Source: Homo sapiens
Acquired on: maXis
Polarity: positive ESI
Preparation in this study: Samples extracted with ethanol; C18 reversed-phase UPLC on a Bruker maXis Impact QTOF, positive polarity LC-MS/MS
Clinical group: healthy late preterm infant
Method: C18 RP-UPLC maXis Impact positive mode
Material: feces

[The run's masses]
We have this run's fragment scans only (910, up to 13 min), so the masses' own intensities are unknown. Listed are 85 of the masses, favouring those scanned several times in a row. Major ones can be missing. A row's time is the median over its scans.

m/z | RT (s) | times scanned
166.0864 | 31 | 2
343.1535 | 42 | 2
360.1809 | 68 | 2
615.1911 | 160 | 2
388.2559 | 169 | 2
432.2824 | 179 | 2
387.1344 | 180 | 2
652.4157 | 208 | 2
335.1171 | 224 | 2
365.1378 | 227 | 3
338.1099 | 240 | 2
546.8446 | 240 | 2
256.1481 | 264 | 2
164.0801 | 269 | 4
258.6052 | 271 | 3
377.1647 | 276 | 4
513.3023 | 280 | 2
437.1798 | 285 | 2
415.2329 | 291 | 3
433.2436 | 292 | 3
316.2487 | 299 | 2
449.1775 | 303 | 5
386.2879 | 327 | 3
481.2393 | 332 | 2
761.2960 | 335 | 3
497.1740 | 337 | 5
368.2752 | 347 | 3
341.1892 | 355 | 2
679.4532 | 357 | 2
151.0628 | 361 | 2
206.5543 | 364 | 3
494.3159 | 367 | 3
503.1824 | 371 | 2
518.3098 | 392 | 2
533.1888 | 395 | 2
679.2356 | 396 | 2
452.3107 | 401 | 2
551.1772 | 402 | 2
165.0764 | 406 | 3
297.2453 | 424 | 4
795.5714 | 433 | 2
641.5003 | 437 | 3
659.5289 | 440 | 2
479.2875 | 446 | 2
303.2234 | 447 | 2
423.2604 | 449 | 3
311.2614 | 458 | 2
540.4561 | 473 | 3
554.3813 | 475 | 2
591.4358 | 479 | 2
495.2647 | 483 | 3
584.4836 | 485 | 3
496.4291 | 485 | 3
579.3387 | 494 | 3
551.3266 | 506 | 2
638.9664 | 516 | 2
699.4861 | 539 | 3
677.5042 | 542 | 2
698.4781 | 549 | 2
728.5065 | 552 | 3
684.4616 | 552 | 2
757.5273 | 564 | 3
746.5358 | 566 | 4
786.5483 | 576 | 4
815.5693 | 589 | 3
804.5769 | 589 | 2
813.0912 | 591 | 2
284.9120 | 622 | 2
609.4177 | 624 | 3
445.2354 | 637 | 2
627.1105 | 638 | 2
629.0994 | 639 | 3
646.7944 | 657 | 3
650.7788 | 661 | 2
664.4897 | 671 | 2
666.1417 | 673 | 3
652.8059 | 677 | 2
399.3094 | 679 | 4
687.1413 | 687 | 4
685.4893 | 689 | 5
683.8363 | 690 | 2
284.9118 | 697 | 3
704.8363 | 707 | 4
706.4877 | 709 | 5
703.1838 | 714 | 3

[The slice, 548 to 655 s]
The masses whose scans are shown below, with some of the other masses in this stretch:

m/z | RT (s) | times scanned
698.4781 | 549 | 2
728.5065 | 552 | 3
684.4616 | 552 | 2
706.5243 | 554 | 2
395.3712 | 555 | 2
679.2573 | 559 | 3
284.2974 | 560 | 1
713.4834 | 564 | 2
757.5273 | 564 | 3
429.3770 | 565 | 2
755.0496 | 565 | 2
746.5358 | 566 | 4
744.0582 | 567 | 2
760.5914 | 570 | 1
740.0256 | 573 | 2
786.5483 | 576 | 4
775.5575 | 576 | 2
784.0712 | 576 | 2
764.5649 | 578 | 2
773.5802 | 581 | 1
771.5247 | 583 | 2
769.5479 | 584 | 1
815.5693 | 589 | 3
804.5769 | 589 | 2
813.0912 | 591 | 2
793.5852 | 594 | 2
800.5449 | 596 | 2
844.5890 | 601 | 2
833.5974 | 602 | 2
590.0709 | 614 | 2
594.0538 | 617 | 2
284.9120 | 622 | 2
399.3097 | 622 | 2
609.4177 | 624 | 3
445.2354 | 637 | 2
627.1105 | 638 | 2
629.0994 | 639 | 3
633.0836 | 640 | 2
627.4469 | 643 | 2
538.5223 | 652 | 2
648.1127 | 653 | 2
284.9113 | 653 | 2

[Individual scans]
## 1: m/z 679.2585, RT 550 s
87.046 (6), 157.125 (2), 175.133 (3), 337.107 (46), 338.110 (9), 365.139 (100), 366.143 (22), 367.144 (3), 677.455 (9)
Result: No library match. Formula candidates: C33H43O15+, score 0.26; C31H44NaO15+, score 0.13; C40H39O10+, score 0.08.

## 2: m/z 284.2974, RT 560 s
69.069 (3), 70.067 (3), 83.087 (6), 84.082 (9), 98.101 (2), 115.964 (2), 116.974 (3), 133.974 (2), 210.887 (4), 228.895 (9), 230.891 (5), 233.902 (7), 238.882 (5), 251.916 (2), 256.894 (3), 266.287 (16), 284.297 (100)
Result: Ion C18H38NO+, likely [M+H]+ of C18H37NO; structure open.

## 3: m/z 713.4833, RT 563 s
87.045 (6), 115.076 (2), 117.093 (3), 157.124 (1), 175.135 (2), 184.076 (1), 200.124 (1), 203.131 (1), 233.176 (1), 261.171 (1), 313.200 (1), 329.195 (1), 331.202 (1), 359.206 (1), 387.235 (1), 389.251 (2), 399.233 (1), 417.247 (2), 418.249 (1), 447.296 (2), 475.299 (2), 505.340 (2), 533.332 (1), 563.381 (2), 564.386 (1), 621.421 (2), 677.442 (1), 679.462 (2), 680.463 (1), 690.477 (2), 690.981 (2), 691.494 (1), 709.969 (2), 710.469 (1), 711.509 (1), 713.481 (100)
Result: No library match. Formula: undetermined. Low-mass fragments fit 117.093 C6H13O2+, 87.045 C4H7O2+.

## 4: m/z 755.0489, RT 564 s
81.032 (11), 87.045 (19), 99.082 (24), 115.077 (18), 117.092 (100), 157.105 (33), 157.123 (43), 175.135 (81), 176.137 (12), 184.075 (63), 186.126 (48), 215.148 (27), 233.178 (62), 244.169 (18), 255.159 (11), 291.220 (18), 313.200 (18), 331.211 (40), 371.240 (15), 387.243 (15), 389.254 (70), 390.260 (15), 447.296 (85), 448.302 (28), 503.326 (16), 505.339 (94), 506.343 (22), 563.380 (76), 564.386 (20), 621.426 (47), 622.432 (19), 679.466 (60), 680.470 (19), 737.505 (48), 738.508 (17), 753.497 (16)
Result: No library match. Formula: undetermined. Low-mass fragments fit 115.077 C6H11O2+, 87.045 C4H7O2+.

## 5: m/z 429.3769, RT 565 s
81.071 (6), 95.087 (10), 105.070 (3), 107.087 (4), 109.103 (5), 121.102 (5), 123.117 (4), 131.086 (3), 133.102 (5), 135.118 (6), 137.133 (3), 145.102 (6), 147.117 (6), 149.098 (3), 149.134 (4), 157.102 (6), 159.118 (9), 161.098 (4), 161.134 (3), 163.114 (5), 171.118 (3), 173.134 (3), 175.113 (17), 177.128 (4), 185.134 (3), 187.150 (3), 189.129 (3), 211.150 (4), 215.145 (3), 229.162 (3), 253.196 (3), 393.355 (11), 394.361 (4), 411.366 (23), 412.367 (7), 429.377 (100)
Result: Tentatively CCC(CCC(C)C1CCC2C3C(=O)C=C4CC(O)CCC4(C)C3CCC12C)C(C)C or a related isomer (C29H48O2, [M+H]+). Class: Steroids and steroid derivatives.
Peak assignments: 81.071 = C6H9+ | 95.087 = C7H11+ | 105.070 = C8H9+ | 107.087 = C8H11+ | 109.103 = C8H13+ | 121.102 = C9H13+ | 123.117 = C9H15+ | 131.086 = C10H11+ | 133.102 = C10H13+ | 135.118 = C10H15+ | 137.133 = C10H17+ | 145.102 = C11H13+ | 147.117 = C11H15+ | 149.098 = C10H13O+ | 149.134 = C11H17+ | 157.102 = C12H13+ | 159.118 = C12H15+ | 161.098 = C11H13O+ | 161.134 = C12H17+ | 163.114 = C11H15O+ | 171.118 = C13H15+ | 173.134 = C13H17+ | 175.113 = C12H15O+ | 177.128 = C12H17O+ | 185.134 = C14H17+ | 187.150 = C14H19+ | 189.129 = C13H17O+ | 211.150 = C16H19+ | 215.145 = C15H19O+ | 393.355 = C29H45+ | 411.366 = C29H47O+ | 429.377 = C29H49O2+ (precursor)
Possible structures for C29H48O2 [M+H]+ (probability): CCC(CCC(C)C1CCC2C3C(=O)C=C4CC(O)CCC4(C)C3CCC12C)C(C)C, p=0.24 | 6alpha-hydroxystigmast-4-en-3-one, CCC(CCC(C)C1CCC2C3CC(O)C4=CC(=O)CCC4(C)C3CCC12C)C(C)C, p=0.10 | CCC(CCC(C)C1CCC2C3C(C=O)=C4CC(O)CCC4(C)C3CCC12C)C(C)C, p=0.05 | none of these, p=0.61

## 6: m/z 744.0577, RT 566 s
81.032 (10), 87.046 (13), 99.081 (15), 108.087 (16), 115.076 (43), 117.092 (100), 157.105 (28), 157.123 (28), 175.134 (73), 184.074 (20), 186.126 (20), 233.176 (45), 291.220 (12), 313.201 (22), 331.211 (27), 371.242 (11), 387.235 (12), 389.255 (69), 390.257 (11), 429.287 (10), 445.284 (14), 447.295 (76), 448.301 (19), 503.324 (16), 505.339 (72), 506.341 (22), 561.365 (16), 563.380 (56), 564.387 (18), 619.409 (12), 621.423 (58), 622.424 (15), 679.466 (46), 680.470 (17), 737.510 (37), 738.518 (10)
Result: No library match. Formula: undetermined. Low-mass fragments fit 87.046 C4H7O2+.

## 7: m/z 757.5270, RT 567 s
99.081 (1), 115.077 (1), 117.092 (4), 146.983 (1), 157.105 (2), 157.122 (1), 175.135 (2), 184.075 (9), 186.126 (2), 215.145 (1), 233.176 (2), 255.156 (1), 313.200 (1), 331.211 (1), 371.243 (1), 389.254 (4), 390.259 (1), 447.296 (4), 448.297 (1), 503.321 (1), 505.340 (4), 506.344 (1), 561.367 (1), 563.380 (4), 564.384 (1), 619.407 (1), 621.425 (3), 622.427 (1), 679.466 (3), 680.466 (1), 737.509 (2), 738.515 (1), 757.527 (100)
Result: Tentative composition C42H75N2NaO6P+. Another ion of the same compound would help confirm this.
Peak assignments: 99.081 = C6H11O+ | 115.077 = C6H11O2+ | 117.092 = C6H13O2+ | 146.983 = C2H5NaO4P+ | 157.122 = C9H17O2+ | 175.135 = C9H19O3+ | 186.126 = C11H17NNa+ | 215.145 = C15H19O+ | 389.254 = C17H39N2NaO4P+ | 503.321 = C23H49N2NaO6P+ | 561.367 = C31H55NaO5P+ | 619.407 = C34H61NaO6P+ | 757.527 = C42H75N2NaO6P+ (precursor)

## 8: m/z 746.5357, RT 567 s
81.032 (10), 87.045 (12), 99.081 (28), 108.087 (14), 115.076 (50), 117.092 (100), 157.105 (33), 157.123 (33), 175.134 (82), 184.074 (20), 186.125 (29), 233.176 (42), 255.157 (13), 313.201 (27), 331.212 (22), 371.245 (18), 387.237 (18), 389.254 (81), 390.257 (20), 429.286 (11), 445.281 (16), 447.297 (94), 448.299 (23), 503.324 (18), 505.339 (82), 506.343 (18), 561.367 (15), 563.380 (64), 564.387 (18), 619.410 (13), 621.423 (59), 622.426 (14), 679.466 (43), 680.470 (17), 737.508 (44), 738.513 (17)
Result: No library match. Formula: undetermined. Low-mass fragments fit 87.045 C4H7O2+.

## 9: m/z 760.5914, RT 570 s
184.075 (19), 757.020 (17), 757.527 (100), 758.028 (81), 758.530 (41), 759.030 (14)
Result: Composition C42H83NO8P+; not identified further. This scan alone may not settle the call. Some main peaks are unassigned, so the spectrum may be mixed.

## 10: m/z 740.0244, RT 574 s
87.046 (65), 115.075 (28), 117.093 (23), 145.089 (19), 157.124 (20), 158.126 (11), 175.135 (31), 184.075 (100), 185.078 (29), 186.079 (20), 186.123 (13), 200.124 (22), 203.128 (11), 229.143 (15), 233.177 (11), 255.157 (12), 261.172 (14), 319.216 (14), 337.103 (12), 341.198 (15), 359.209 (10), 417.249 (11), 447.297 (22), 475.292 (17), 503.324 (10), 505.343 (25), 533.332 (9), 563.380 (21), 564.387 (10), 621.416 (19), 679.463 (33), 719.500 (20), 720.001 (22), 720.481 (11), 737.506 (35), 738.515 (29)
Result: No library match. Formula: undetermined. Low-mass fragments fit 157.124 C9H17O2+, 87.046 C4H7O2+.

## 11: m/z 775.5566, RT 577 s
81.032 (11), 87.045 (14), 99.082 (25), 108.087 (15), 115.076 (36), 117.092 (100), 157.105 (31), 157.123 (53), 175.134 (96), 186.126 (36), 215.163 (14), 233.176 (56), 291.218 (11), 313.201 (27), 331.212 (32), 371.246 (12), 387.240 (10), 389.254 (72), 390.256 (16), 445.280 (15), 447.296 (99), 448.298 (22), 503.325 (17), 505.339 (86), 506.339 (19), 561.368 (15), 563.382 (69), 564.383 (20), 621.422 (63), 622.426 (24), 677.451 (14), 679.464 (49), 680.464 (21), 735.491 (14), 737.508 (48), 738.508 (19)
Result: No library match. Formula: undetermined. Low-mass fragments fit 99.082 C6H11O+, 87.045 C4H7O2+.

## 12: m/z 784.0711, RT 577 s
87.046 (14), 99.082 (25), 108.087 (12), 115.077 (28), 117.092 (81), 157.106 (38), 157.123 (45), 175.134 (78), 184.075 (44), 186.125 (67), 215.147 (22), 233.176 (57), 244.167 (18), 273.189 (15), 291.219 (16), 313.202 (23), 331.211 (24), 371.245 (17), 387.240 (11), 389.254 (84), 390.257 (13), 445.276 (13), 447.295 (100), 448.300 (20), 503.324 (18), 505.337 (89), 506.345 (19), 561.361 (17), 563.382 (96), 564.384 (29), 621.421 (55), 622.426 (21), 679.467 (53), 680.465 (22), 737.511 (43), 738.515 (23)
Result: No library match. Formula: undetermined. Low-mass fragments fit 115.077 C6H11O2+, 87.046 C4H7O2+.

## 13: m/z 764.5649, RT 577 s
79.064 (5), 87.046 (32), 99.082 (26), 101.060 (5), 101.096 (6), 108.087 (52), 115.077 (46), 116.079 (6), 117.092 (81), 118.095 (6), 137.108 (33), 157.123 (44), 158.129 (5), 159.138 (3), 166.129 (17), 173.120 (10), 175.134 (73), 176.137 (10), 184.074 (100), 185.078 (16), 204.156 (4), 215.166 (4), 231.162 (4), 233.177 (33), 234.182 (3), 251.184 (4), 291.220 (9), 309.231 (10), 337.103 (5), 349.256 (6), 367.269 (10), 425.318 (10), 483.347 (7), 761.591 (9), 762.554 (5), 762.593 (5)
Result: ether phosphatidylcholine; PC O-36:6; C44H78NO7P; [M+H]+.
Peak assignments: 87.046 = C4H7O2+ | 99.082 = C6H11O+ | 101.060 = C5H9O2+ | 101.096 = C6H13O+ | 117.092 = C6H13O2+ | 157.123 = C9H17O2+ | 175.134 = C9H19O3+ | 184.074 = C5H15NO4P+ | 215.166 = C12H23O3+ | 233.177 = C12H25O4+ | 349.256 = C25H33O+ | 425.318 = C25H46O3P+

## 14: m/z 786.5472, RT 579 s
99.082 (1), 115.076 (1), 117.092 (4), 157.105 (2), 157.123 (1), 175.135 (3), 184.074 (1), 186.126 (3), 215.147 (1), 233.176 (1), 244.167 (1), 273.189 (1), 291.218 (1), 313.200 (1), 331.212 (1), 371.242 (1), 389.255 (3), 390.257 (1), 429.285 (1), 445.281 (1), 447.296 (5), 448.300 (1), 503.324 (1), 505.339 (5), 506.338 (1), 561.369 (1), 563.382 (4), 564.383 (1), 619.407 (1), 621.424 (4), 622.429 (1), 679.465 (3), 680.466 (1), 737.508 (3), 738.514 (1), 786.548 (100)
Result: Comes out with scan 13, and the two masses fit one molecule, C44H78NO7P, as [M+H]+ there and [M+Na]+ here. That would make the ion C44H78NNaO7P+.

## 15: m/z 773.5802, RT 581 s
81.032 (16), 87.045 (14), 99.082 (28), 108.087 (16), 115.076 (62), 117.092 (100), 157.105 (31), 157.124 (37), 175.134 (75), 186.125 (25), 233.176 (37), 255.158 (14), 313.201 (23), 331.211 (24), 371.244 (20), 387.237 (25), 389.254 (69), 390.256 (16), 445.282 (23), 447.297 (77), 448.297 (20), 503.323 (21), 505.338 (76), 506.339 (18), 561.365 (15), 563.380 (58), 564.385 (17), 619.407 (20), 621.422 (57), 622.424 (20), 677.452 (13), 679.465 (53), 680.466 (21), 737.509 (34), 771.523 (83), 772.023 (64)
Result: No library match. Formula: undetermined. Low-mass fragments fit 87.045 C4H7O2+.

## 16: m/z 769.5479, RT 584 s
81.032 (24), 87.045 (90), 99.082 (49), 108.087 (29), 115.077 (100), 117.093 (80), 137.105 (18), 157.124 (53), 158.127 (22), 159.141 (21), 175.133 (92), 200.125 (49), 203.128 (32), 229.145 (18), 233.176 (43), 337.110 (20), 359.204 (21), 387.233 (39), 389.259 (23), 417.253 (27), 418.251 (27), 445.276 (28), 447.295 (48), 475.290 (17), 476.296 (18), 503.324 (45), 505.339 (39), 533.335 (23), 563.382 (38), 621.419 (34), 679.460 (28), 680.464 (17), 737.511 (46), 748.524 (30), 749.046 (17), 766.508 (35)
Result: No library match. Formula: undetermined. Low-mass fragments fit 157.124 C9H17O2+, 117.093 C6H13O2+, 99.082 C6H11O+, 87.045 C4H7O2+.

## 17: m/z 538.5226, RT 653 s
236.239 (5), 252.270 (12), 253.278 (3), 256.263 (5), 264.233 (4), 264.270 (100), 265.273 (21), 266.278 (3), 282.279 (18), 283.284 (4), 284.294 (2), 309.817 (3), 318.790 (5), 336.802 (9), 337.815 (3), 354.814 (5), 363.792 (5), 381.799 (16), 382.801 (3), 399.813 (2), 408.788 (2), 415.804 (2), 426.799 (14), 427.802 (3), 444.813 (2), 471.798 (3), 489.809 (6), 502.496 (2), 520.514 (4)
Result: [M+H]+ of Cer 18:1;O2/16:0, C34H67NO3 (rule-based lipid annotation). Double-bond positions are not determined.
Peak assignments: 236.239 = C16H30N+ | 252.270 = C17H34N+ | 256.263 = C16H34NO+ | 264.233 = C17H30NO+ | 264.270 = C18H34N+ | 282.279 = C18H36NO+

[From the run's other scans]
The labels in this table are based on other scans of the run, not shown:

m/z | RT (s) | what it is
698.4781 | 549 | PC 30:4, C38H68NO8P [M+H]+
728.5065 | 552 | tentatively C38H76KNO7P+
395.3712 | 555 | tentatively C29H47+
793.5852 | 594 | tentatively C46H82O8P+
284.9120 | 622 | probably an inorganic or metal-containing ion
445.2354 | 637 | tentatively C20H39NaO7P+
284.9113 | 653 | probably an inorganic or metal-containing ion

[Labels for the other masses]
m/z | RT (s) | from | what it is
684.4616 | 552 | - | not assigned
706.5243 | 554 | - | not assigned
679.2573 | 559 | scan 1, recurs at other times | not assigned (perhaps background, or a peak's tail)
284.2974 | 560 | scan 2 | probably C18H37NO [M+H]+
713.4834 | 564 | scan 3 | not assigned
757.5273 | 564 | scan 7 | tentatively C42H75N2NaO6P+
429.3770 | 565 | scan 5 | tentatively CCC(CCC(C)C1CCC2C3C(=O)C=C4CC(O)CCC4(C)C3CCC12C)C(C)C or an isomer, C29H48O2 [M+H]+
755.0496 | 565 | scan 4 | not assigned
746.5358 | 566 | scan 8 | not assigned
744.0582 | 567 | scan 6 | not assigned
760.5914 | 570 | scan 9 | probably C42H83NO8P+ (the spectrum may be mixed)
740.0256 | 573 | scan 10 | not assigned
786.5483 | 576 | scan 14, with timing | probably [M+Na]+ of the molecule that gives 764.5649 (PC O-36:6)
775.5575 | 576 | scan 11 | not assigned
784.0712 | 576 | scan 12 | not assigned
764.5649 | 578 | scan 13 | PC O-36:6, C44H78NO7P [M+H]+
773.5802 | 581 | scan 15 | not assigned
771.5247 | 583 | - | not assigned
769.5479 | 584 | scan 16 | not assigned
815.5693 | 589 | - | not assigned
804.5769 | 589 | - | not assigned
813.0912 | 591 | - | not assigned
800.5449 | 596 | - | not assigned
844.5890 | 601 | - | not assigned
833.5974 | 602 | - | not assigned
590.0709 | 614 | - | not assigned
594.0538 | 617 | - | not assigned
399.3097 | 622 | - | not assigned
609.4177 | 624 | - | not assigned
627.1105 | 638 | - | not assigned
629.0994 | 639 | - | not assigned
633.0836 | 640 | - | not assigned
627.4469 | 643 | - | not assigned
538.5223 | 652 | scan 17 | Cer 18:1;O2/16:0, C34H67NO3 [M+H]+
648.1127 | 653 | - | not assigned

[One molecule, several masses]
- At 578 s, 2 masses probably come from one molecule, PC O-36:6 (C44H78NO7P): 764.5649 [M+H]+ and 786.5483 [M+Na]+.